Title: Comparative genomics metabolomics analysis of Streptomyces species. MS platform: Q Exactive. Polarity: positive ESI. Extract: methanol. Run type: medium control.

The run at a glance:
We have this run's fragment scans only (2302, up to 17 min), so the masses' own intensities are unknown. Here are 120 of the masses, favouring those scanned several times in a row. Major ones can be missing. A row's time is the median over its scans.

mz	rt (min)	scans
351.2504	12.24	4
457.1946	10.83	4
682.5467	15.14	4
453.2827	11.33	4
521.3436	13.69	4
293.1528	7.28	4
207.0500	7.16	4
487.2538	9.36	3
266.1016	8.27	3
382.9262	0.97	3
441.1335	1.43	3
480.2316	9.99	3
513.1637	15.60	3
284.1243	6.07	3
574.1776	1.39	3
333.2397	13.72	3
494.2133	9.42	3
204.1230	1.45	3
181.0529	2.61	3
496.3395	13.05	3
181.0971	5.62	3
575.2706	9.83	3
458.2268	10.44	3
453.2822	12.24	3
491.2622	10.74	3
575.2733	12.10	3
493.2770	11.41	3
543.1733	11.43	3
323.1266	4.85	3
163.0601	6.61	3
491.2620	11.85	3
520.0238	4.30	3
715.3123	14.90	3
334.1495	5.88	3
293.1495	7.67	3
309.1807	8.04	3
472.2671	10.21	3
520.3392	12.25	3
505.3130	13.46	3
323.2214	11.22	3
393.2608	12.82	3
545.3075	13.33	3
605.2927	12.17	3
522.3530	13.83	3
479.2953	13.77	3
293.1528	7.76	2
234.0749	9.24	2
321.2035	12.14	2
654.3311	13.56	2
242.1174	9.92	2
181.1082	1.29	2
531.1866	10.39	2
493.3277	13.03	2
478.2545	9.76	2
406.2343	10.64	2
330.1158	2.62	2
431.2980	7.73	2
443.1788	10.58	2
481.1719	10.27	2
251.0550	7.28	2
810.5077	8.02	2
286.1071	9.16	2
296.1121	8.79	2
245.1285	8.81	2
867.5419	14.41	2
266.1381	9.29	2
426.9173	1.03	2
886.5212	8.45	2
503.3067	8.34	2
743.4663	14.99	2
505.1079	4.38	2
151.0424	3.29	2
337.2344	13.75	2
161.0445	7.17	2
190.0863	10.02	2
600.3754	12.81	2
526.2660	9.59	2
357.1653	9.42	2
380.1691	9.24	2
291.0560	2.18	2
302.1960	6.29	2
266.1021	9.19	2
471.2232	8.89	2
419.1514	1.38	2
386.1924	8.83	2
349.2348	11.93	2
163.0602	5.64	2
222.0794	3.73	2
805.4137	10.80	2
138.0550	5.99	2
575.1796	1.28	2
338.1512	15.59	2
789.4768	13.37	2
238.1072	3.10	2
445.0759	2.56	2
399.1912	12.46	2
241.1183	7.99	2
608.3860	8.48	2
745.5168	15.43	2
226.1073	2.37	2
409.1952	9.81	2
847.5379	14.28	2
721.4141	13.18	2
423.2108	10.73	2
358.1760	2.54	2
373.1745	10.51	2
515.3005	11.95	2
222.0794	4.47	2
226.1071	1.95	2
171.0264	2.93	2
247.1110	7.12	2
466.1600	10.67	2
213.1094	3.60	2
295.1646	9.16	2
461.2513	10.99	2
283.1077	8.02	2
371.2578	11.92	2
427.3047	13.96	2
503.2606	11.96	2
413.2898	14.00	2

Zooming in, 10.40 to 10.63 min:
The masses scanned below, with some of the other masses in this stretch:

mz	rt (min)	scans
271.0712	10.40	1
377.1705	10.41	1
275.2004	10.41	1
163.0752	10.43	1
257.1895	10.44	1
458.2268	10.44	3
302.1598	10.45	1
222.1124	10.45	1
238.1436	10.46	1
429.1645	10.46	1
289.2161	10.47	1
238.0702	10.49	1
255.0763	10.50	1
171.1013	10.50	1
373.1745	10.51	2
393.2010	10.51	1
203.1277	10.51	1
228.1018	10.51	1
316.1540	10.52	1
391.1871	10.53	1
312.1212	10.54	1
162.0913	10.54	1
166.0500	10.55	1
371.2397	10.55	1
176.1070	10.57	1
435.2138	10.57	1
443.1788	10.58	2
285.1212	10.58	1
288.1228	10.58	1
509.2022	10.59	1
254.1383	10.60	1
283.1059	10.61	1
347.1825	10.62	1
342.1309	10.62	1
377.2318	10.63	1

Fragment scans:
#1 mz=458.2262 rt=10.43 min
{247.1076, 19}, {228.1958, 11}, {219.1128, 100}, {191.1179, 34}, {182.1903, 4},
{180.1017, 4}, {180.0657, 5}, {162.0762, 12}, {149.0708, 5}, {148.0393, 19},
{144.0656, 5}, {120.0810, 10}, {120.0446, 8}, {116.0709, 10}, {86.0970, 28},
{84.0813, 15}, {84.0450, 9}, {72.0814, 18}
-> Low-mass fragments fit 162.0762 C6H12NO4+, 149.0708 C8H9N2O+, 148.0393 C8H6NO2+, 120.0810 C8H10N+, 116.0709 C5H10NO2+, 86.0970 C5H12N+, 84.0813 C5H10N+, 84.0450 C4H6NO+. Often a marker: 86.0970 (leucine or isoleucine immonium); isomers are possible. Formula candidates: C22H33N3NaO6+ 0.13.

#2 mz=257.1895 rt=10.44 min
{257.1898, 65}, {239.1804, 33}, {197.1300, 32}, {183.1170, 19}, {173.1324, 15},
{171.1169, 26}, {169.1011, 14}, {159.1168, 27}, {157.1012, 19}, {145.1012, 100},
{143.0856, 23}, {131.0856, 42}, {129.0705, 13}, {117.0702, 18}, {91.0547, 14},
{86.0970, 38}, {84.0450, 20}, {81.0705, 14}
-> Mass differences fit H2O to 239.1804. Low-mass fragments fit 173.1324 C13H17+, 171.1169 C13H15+, 169.1011 C13H13+, 159.1168 C12H15+, 157.1012 C12H13+, 145.1012 C11H13+, 143.0856 C11H11+, 131.0856 C10H11+, 129.0705 C10H9+, 117.0702 C9H9+, 91.0547 C7H7+, 81.0705 C6H9+.

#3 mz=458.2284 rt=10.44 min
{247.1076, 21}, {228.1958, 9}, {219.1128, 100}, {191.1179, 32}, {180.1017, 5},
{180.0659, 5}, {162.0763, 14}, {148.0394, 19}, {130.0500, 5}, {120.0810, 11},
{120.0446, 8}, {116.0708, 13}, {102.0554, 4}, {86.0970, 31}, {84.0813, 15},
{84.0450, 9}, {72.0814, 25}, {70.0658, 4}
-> Formula candidates: C24H32N3O6+ 0.66. If right, neutral C24H31N3O6, [M+H]+. Under C24H32N3O6+: assigned product ions: 247.1076 C13H15N2O3+, 228.1958 C13H26NO2+, 219.1128 C12H15N2O2+, 191.1179 C11H15N2O+, 180.1017 C10H14NO2+, 180.0659 C9H10NO3+, 162.0763 C6H12NO4+, 148.0394 C8H6NO2+, 130.0500 C5H8NO3+, 120.0810 C8H10N+, 120.0446 C7H6NO+, 116.0708 C5H10NO2+, 102.0554 C4H8NO2+, 86.0970 C5H12N+, 84.0813 C5H10N+, 84.0450 C4H6NO+, 72.0814 C4H10N+, 70.0658 C4H8N+.

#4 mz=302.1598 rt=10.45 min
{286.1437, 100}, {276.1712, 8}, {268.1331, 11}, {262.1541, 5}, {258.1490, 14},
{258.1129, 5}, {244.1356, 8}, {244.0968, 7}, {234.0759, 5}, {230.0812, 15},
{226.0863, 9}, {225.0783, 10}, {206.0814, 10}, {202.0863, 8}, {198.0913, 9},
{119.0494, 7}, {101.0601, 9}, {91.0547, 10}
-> Low-mass fragments fit 101.0601 C5H9O2+, 91.0547 C7H7+.

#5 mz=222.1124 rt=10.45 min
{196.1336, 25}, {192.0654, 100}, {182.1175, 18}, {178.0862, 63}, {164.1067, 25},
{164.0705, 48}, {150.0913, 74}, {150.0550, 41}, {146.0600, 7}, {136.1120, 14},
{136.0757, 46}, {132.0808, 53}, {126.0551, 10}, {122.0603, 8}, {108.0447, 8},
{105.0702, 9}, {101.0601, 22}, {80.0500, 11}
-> Ion C12H16NO3+, likely [M+H]+ of C12H15NO3; structure open. (p = 0.84).
Annotated peaks: m/z 80.0500 C5H6N+; m/z 101.0601 C5H9O2+; m/z 105.0702 C8H9+; m/z 108.0447 C6H6NO+; m/z 122.0603 C7H8NO+; m/z 126.0551 C6H8NO2+ (loss of C6H8O); m/z 132.0808 C9H10N+ (loss of C3H6O3); m/z 136.0757 C8H10NO+ (loss of C4H6O2); m/z 136.1120 C9H14N+ (loss of C3H2O3); m/z 146.0600 C9H8NO+ (loss of C3H8O2); m/z 150.0550 C8H8NO2+ (loss of C4H8O); m/z 150.0913 C9H12NO+ (loss of C3H4O2); m/z 164.0705 C9H10NO2+ (loss of C3H6O); m/z 164.1067 C10H14NO+ (loss of C2H2O2); m/z 178.0862 C10H12NO2+ (loss of C2H4O); m/z 192.0654 C10H10NO3+ (loss of C2H6)

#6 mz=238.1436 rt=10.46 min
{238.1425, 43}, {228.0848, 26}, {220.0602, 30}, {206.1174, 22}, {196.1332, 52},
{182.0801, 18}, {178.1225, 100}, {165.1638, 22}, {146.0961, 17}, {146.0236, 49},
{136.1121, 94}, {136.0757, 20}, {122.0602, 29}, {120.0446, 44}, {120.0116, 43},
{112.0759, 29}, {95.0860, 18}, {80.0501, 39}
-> Ion formula probably C13H20NO3+. (p = 0.84).
Annotated peaks: m/z 80.0501 C5H6N+; m/z 95.0860 C7H11+; m/z 112.0759 C6H10NO+; m/z 120.0446 C7H6NO+; m/z 122.0602 C7H8NO+; m/z 136.0757 C8H10NO+; m/z 136.1121 C9H14N+; m/z 146.0961 C10H12N+ (loss of C3H8O3); m/z 178.1225 C11H16NO+ (loss of C2H4O2); m/z 196.1332 C11H18NO2+ (loss of C2H2O); m/z 206.1174 C12H16NO2+ (loss of CH4O); m/z 238.1425 C13H20NO3+ precursor

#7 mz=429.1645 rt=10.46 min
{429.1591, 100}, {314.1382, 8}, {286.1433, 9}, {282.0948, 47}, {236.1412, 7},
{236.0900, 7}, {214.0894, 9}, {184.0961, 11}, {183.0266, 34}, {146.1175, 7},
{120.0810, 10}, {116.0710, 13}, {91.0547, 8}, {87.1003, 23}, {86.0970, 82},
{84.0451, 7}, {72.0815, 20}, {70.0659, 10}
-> Low-mass fragments fit 146.1175 C7H16NO2+, 120.0810 C8H10N+, 116.0710 C5H10NO2+, 91.0547 C7H7+, 86.0970 C5H12N+. Often a marker: 86.0970 (leucine or isoleucine immonium); isomers are possible.

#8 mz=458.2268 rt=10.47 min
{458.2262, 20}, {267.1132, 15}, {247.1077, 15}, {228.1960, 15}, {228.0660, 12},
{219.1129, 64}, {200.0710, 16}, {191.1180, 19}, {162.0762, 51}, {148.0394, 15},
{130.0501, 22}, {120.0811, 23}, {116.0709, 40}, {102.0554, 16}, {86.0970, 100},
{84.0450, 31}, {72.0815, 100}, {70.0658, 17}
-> Low-mass fragments fit 162.0762 C6H12NO4+, 130.0501 C5H8NO3+, 120.0811 C8H10N+, 116.0709 C5H10NO2+, 102.0554 C4H8NO2+, 86.0970 C5H12N+, 84.0450 C4H6NO+. Often a marker: 120.0811 (phenylalanine immonium), 86.0970 (leucine or isoleucine immonium), 84.0450 (glutamate or glutamine fragment); isomers are possible.

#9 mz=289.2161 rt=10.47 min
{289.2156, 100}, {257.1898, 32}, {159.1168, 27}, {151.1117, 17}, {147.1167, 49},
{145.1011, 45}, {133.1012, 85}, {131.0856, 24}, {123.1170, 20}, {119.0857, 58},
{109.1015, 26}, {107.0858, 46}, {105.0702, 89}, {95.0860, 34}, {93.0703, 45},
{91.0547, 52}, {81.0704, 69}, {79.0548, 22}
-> The ion is C19H29O2+. (p = 1.00).
Annotated peaks: m/z 79.0548 C6H7+; m/z 81.0704 C6H9+; m/z 91.0547 C7H7+; m/z 93.0703 C7H9+; m/z 95.0860 C7H11+; m/z 105.0702 C8H9+; m/z 107.0858 C8H11+; m/z 109.1015 C8H13+; m/z 119.0857 C9H11+; m/z 123.1170 C9H15+; m/z 131.0856 C10H11+; m/z 133.1012 C10H13+; m/z 145.1011 C11H13+; m/z 147.1167 C11H15+; m/z 151.1117 C10H15O+; m/z 159.1168 C12H15+; m/z 257.1898 C18H25O+ (loss of CH4O); m/z 289.2156 C19H29O2+ precursor

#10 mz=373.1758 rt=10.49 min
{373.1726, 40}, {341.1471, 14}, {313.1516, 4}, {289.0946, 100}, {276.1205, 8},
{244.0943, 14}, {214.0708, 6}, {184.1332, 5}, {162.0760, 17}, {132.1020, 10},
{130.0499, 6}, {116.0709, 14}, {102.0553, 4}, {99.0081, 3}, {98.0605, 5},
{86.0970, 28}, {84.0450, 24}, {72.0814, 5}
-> Formula candidates: C20H25N2O5+ 0.74. If right, neutral C20H24N2O5, [M+H]+. Under C20H25N2O5+: peaks explained: 214.0708 C9H12NO5+, 184.1332 C10H18NO2+, 162.0760 C6H12NO4+, 132.1020 C6H14NO2+, 130.0499 C5H8NO3+, 116.0709 C5H10NO2+, 98.0605 C5H8NO+, 86.0970 C5H12N+, 84.0450 C4H6NO+, 72.0814 C4H10N+.

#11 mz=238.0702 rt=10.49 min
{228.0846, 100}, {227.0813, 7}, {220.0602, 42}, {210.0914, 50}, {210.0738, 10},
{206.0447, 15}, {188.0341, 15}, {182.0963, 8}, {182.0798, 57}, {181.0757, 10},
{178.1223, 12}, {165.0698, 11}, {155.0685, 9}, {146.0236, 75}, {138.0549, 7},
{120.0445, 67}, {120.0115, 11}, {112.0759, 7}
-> Ion C11H12NO5+, likely [M+H]+ of C11H11NO5; structure open.

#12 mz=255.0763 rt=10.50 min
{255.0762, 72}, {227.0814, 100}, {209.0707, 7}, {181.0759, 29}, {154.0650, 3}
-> Ion C14H11N2O3+, likely [M+H]+ of C14H10N2O3; structure open. (p = 1.00).
Annotated peaks: m/z 181.0759 C12H9N2+ (loss of C2H2O3); m/z 209.0707 C13H9N2O+ (loss of CH2O2); m/z 227.0814 C13H11N2O2+ (loss of CO); m/z 255.0762 C14H11N2O3+ precursor
Chance of each structure for C14H10N2O3 [M+H]+: 15% 9H-Pyrido(3,4-b)indole-3-carboxylic acid, 1-acetyl-, CC(=O)c1nc(C(=O)O)cc2c1[nH]c1ccccc12; 5% O=C(O)c1cc2c([nH]c3ccccc32)c(C=CO)n1 (in silico); 3% 5-methyl-4-oxo-1H-1,10-phenanthroline-2-carboxylic acid, Cc1cc2cccnc2c2[nH]c(C(=O)O)cc(=O)c12; 77% other

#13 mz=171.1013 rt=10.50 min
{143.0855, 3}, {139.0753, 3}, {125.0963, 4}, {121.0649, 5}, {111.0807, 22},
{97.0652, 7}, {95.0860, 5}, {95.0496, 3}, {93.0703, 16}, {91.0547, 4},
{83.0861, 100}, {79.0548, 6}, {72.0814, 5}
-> The ion is C9H15O3+. (p = 1.00).
Annotated peaks: m/z 79.0548 C6H7+ (loss of C3H8O3); m/z 83.0861 C6H11+ (loss of C3H4O3); m/z 91.0547 C7H7+; m/z 93.0703 C7H9+ (loss of C2H6O3); m/z 95.0860 C7H11+ (loss of C2H4O3); m/z 97.0652 C6H9O+ (loss of C3H6O2); m/z 111.0807 C7H11O+ (loss of C2H4O2); m/z 121.0649 C8H9O+; m/z 125.0963 C8H13O+ (loss of CH2O2)

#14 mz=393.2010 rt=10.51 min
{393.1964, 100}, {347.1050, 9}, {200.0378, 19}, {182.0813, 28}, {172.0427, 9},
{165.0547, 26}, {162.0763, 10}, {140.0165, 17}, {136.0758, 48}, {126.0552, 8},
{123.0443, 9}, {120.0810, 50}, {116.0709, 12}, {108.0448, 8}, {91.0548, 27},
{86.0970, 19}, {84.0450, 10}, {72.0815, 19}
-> Low-mass fragments fit 162.0763 C6H12NO4+, 136.0758 C8H10NO+, 126.0552 C6H8NO2+, 123.0443 C7H7O2+, 120.0810 C8H10N+, 116.0709 C5H10NO2+, 108.0448 C6H6NO+, 91.0548 C7H7+, 86.0970 C5H12N+, 84.0450 C4H6NO+. Often a marker: 136.0758 (tyrosine immonium), 120.0810 (phenylalanine immonium), 91.0548 (benzyl or tropylium); isomers are possible. Formula candidates: C20H29N2O6+ 0.10.

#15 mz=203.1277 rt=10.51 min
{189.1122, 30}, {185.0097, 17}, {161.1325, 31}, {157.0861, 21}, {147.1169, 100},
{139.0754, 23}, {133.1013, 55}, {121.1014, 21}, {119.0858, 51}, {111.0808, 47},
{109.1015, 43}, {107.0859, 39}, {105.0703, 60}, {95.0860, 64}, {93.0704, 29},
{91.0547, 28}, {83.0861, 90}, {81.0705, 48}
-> Ion C10H19O4+, likely [M+H]+ of C10H18O4; structure open. (p = 0.80).
Annotated peaks: m/z 81.0705 C6H9+; m/z 83.0861 C6H11+; m/z 91.0547 C7H7+; m/z 93.0704 C7H9+; m/z 95.0860 C7H11+; m/z 105.0703 C8H9+; m/z 107.0859 C8H11+; m/z 109.1015 C8H13+ (loss of C2H6O4); m/z 111.0808 C7H11O+ (loss of C3H8O3); m/z 119.0858 C9H11+; m/z 121.1014 C9H13+; m/z 139.0754 C8H11O2+; m/z 157.0861 C8H13O3+ (loss of C2H6O); m/z 189.1122 C9H17O4+ (loss of CH2)

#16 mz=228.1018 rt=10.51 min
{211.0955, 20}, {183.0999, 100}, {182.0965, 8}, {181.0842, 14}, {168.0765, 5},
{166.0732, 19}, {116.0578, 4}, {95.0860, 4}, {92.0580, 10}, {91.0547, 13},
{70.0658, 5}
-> Ion formula probably C14H14NO2+. The call may need more than this one scan. Some main peaks are unassigned, so the spectrum may be mixed.

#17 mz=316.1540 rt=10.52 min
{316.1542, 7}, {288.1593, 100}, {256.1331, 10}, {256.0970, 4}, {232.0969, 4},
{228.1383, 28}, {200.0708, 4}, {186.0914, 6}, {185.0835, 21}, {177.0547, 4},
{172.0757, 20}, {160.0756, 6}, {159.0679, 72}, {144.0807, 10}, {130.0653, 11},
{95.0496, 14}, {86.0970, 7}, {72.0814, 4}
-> The ion is C18H22NO4+. (p = 0.98).
Annotated peaks: m/z 86.0970 C5H12N+; m/z 95.0496 C6H7O+; m/z 130.0653 C9H8N+; m/z 144.0807 C10H10N+; m/z 159.0679 C10H9NO+•; m/z 160.0756 C10H10NO+; m/z 172.0757 C11H10NO+; m/z 185.0835 C12H11NO+•; m/z 186.0914 C12H12NO+; m/z 228.1383 C15H18NO+ (loss of C3H4O3); m/z 232.0969 C13H14NO3+ (loss of C5H8O); m/z 256.1331 C16H18NO2+ (loss of C2H4O2); m/z 288.1593 C17H22NO3+ (loss of CO); m/z 316.1542 C18H22NO4+ precursor

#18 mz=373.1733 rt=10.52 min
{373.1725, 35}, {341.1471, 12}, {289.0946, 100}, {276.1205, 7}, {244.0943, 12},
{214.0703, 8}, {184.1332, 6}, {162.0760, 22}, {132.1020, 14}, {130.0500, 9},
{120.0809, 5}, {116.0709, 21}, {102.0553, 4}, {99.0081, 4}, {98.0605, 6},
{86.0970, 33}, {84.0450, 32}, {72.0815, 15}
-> Mass differences fit CH4O to 341.1471. Low-mass fragments fit 132.1020 C6H14NO2+, 130.0500 C5H8NO3+, 116.0709 C5H10NO2+, 98.0605 C5H8NO+, 86.0970 C5H12N+, 84.0450 C4H6NO+. Often a marker: 86.0970 (leucine or isoleucine immonium), 84.0450 (glutamate or glutamine fragment); isomers are possible. Formula candidates: C18H26N2NaO5+ 0.11.

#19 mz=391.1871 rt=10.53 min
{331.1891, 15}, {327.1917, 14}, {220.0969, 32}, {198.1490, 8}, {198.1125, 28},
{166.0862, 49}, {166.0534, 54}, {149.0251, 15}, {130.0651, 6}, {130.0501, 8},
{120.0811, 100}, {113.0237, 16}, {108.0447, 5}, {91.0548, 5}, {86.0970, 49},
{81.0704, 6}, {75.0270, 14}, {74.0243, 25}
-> Low-mass fragments fit 130.0651 C9H8N+, 130.0501 C5H8NO3+, 120.0811 C8H10N+, 113.0237 C5H5O3+, 108.0447 C6H6NO+, 91.0548 C7H7+, 86.0970 C5H12N+, 81.0704 C6H9+. Often a marker: 120.0811 (phenylalanine immonium), 86.0970 (leucine or isoleucine immonium); isomers are possible.

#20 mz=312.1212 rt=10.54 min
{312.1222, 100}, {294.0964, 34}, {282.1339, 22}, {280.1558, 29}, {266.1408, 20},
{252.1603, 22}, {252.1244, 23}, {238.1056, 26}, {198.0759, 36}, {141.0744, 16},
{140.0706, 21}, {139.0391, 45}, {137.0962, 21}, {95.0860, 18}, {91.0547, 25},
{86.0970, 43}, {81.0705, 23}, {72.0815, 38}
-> Low-mass fragments fit 140.0706 C7H10NO2+, 139.0391 C7H7O3+, 137.0962 C9H13O+, 95.0860 C7H11+, 91.0547 C7H7+, 86.0970 C5H12N+, 81.0705 C6H9+. Often a marker: 91.0547 (benzyl or tropylium), 86.0970 (leucine or isoleucine immonium); isomers are possible.

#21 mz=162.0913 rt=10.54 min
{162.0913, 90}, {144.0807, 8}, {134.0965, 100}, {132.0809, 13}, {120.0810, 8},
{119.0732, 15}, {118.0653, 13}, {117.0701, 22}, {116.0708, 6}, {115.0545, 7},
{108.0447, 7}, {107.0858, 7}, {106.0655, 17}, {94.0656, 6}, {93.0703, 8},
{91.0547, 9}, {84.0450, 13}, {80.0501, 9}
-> The ion is C10H12NO+. (p = 0.91).
Annotated peaks: m/z 80.0501 C5H6N+ (loss of C5H6O); m/z 84.0450 C4H6NO+ (loss of C6H6); m/z 91.0547 C7H7+ (loss of C3H5NO); m/z 93.0703 C7H9+ (loss of C3H3NO); m/z 94.0656 C6H8N+ (loss of C4H4O); m/z 106.0655 C7H8N+ (loss of C3H4O); m/z 107.0858 C8H11+ (loss of C2HNO); m/z 108.0447 C6H6NO+ (loss of C4H6); m/z 115.0545 C9H7+ (loss of CH5NO); m/z 117.0701 C9H9+ (loss of CH3NO); m/z 118.0653 C8H8N+ (loss of C2H4O); m/z 119.0732 C8H9N+•; m/z 120.0810 C8H10N+ (loss of C2H2O); m/z 132.0809 C9H10N+ (loss of CH2O); m/z 134.0965 C9H12N+ (loss of CO); m/z 144.0807 C10H10N+ (loss of H2O); m/z 162.0913 C10H12NO+ precursor

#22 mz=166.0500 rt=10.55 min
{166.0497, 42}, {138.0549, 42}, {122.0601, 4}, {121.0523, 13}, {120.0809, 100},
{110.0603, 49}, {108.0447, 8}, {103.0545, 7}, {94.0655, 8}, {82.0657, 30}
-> The ion is C8H8NO3+. (p = 1.00).
Annotated peaks: m/z 82.0657 C5H8N+ (loss of C3O3); m/z 94.0655 C6H8N+ (loss of C2O3); m/z 108.0447 C6H6NO+ (loss of C2H2O2); m/z 110.0603 C6H8NO+ (loss of C2O2); m/z 121.0523 C7H7NO+•; m/z 138.0549 C7H8NO2+ (loss of CO); m/z 166.0497 C8H8NO3+ precursor

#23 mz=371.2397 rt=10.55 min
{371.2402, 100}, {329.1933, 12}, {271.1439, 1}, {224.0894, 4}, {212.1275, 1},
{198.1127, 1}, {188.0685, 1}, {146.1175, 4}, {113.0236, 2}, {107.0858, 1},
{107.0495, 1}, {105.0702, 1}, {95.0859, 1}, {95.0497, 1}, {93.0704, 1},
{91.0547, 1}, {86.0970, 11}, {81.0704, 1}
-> Mass differences fit C3H6 to 329.1933. Low-mass fragments fit 146.1175 C7H16NO2+, 113.0236 C5H5O3+, 107.0858 C8H11+, 107.0495 C7H7O+, 105.0702 C8H9+, 95.0859 C7H11+, 95.0497 C6H7O+, 93.0704 C7H9+, 91.0547 C7H7+, 86.0970 C5H12N+, 81.0704 C6H9+. Often a marker: 86.0970 (leucine or isoleucine immonium); isomers are possible.

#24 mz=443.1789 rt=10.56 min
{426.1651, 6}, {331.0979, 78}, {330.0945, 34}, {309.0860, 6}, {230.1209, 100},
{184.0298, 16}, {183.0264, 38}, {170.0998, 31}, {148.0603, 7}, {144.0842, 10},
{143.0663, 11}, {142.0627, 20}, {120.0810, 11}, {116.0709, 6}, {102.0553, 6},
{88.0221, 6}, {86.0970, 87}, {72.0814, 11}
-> Low-mass fragments fit 120.0810 C8H10N+, 116.0709 C5H10NO2+, 102.0553 C4H8NO2+, 86.0970 C5H12N+. Often a marker: 86.0970 (leucine or isoleucine immonium); isomers are possible.

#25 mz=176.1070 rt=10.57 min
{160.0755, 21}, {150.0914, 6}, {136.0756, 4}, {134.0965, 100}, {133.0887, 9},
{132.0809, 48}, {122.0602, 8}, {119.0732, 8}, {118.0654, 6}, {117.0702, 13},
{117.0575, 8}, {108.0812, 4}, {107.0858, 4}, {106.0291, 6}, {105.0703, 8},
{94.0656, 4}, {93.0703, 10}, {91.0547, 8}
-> The ion is C11H14NO+. (p = 1.00).
Annotated peaks: m/z 91.0547 C7H7+ (loss of C4H7NO); m/z 93.0703 C7H9+ (loss of C4H5NO); m/z 94.0656 C6H8N+ (loss of C5H6O); m/z 105.0703 C8H9+ (loss of C3H5NO); m/z 106.0291 C6H4NO+ (loss of C5H10); m/z 117.0702 C9H9+ (loss of C2H5NO); m/z 118.0654 C8H8N+ (loss of C3H6O); m/z 122.0602 C7H8NO+ (loss of C4H6); m/z 132.0809 C9H10N+ (loss of C2H4O); m/z 134.0965 C9H12N+ (loss of C2H2O); m/z 136.0756 C8H10NO+ (loss of C3H4); m/z 150.0914 C9H12NO+ (loss of C2H2); m/z 160.0755 C10H10NO+ (loss of CH4)

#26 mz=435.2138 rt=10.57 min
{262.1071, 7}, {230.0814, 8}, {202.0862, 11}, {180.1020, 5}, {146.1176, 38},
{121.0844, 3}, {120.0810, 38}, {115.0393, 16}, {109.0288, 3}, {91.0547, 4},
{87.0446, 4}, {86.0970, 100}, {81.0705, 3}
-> Low-mass fragments fit 146.1176 C7H16NO2+, 120.0810 C8H10N+, 115.0393 C5H7O3+, 86.0970 C5H12N+. Often a marker: 120.0810 (phenylalanine immonium); isomers are possible.

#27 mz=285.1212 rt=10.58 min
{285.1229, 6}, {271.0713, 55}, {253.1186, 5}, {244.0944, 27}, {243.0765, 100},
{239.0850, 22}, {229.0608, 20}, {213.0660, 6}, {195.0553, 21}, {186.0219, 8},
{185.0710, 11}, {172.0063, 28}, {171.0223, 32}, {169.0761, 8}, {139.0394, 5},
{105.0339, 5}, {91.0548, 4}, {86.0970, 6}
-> Ion formula probably C14H18N2NaO3+. Another ion of the same compound would help confirm this. Some main peaks are unassigned, so the spectrum may be mixed.

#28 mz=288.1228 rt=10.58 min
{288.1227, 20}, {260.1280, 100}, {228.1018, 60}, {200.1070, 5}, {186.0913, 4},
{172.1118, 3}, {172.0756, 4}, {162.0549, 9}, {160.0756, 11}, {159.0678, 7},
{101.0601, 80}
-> The ion is C16H18NO4+. (p = 0.99).
Annotated peaks: m/z 101.0601 C5H9O2+; m/z 160.0756 C10H10NO+; m/z 162.0549 C9H8NO2+; m/z 200.1070 C13H14NO+ (loss of C3H4O3); m/z 228.1018 C14H14NO2+ (loss of C2H4O2); m/z 260.1280 C15H18NO3+ (loss of CO); m/z 288.1227 C16H18NO4+ precursor

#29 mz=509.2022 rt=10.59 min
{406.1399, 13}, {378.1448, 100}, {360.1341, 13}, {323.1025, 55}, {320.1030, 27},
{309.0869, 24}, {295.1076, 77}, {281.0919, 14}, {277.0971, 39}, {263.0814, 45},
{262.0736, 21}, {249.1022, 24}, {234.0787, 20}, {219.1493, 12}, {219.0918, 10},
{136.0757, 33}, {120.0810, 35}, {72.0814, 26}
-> Low-mass fragments fit 136.0757 C8H10NO+, 120.0810 C8H10N+. Often a marker: 136.0757 (tyrosine immonium), 120.0810 (phenylalanine immonium); isomers are possible.

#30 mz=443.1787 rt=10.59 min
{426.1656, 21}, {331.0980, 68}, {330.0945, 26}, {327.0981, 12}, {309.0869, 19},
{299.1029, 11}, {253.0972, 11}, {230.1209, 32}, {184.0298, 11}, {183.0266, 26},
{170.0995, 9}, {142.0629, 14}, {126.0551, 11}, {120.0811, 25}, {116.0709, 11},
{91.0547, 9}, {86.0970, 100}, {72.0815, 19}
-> Low-mass fragments fit 126.0551 C6H8NO2+, 120.0811 C8H10N+, 116.0709 C5H10NO2+, 91.0547 C7H7+, 86.0970 C5H12N+. Often a marker: 120.0811 (phenylalanine immonium), 86.0970 (leucine or isoleucine immonium); isomers are possible.

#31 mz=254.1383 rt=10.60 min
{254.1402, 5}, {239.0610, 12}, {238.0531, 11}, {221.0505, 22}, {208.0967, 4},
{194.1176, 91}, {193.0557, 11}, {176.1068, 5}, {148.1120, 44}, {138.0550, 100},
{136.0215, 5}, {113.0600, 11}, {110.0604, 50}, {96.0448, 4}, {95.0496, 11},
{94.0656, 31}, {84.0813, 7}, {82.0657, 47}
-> Ion C13H20NO4+, likely [M+H]+ of C13H19NO4; structure open. (p = 0.91).
Annotated peaks: m/z 82.0657 C5H8N+; m/z 84.0813 C5H10N+; m/z 94.0656 C6H8N+; m/z 95.0496 C6H7O+; m/z 96.0448 C5H6NO+; m/z 110.0604 C6H8NO+; m/z 113.0600 C6H9O2+; m/z 138.0550 C7H8NO2+; m/z 148.1120 C10H14N+; m/z 176.1068 C11H14NO+ (loss of C2H6O3); m/z 194.1176 C11H16NO2+ (loss of C2H4O2); m/z 208.0967 C11H14NO3+ (loss of C2H6O); m/z 254.1402 C13H20NO4+ precursor

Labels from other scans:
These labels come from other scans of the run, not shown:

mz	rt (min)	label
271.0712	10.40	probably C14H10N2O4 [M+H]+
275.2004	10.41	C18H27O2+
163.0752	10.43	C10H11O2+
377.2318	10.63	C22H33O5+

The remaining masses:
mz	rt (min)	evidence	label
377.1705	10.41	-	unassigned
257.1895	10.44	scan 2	unassigned
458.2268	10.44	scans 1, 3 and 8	unassigned
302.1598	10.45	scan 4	unassigned
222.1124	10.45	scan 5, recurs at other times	probably C12H15NO3 [M+H]+ (perhaps background, or a peak's tail)
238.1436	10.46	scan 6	tentatively C13H20NO3+
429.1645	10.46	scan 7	unassigned
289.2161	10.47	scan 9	C19H29O2+
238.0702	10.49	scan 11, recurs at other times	probably C11H11NO5 [M+H]+ (perhaps background, or a peak's tail)
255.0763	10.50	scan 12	probably C14H10N2O3 [M+H]+
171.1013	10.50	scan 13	C9H15O3+
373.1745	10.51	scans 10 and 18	unassigned
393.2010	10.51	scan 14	unassigned
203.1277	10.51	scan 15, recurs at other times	probably C10H18O4 [M+H]+ (perhaps background, or a peak's tail)
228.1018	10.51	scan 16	tentatively C14H14NO2+ (the spectrum may be mixed)
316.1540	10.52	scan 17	C18H22NO4+
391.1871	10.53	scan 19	unassigned
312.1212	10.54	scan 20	unassigned
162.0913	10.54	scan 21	C10H12NO+
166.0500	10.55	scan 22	C8H8NO3+
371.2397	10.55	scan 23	unassigned
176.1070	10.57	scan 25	C11H14NO+
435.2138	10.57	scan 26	unassigned
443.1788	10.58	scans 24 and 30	unassigned
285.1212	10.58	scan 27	tentatively C14H18N2NaO3+ (the spectrum may be mixed)
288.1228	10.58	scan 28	C16H18NO4+
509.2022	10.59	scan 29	unassigned
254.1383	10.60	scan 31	probably C13H19NO4 [M+H]+
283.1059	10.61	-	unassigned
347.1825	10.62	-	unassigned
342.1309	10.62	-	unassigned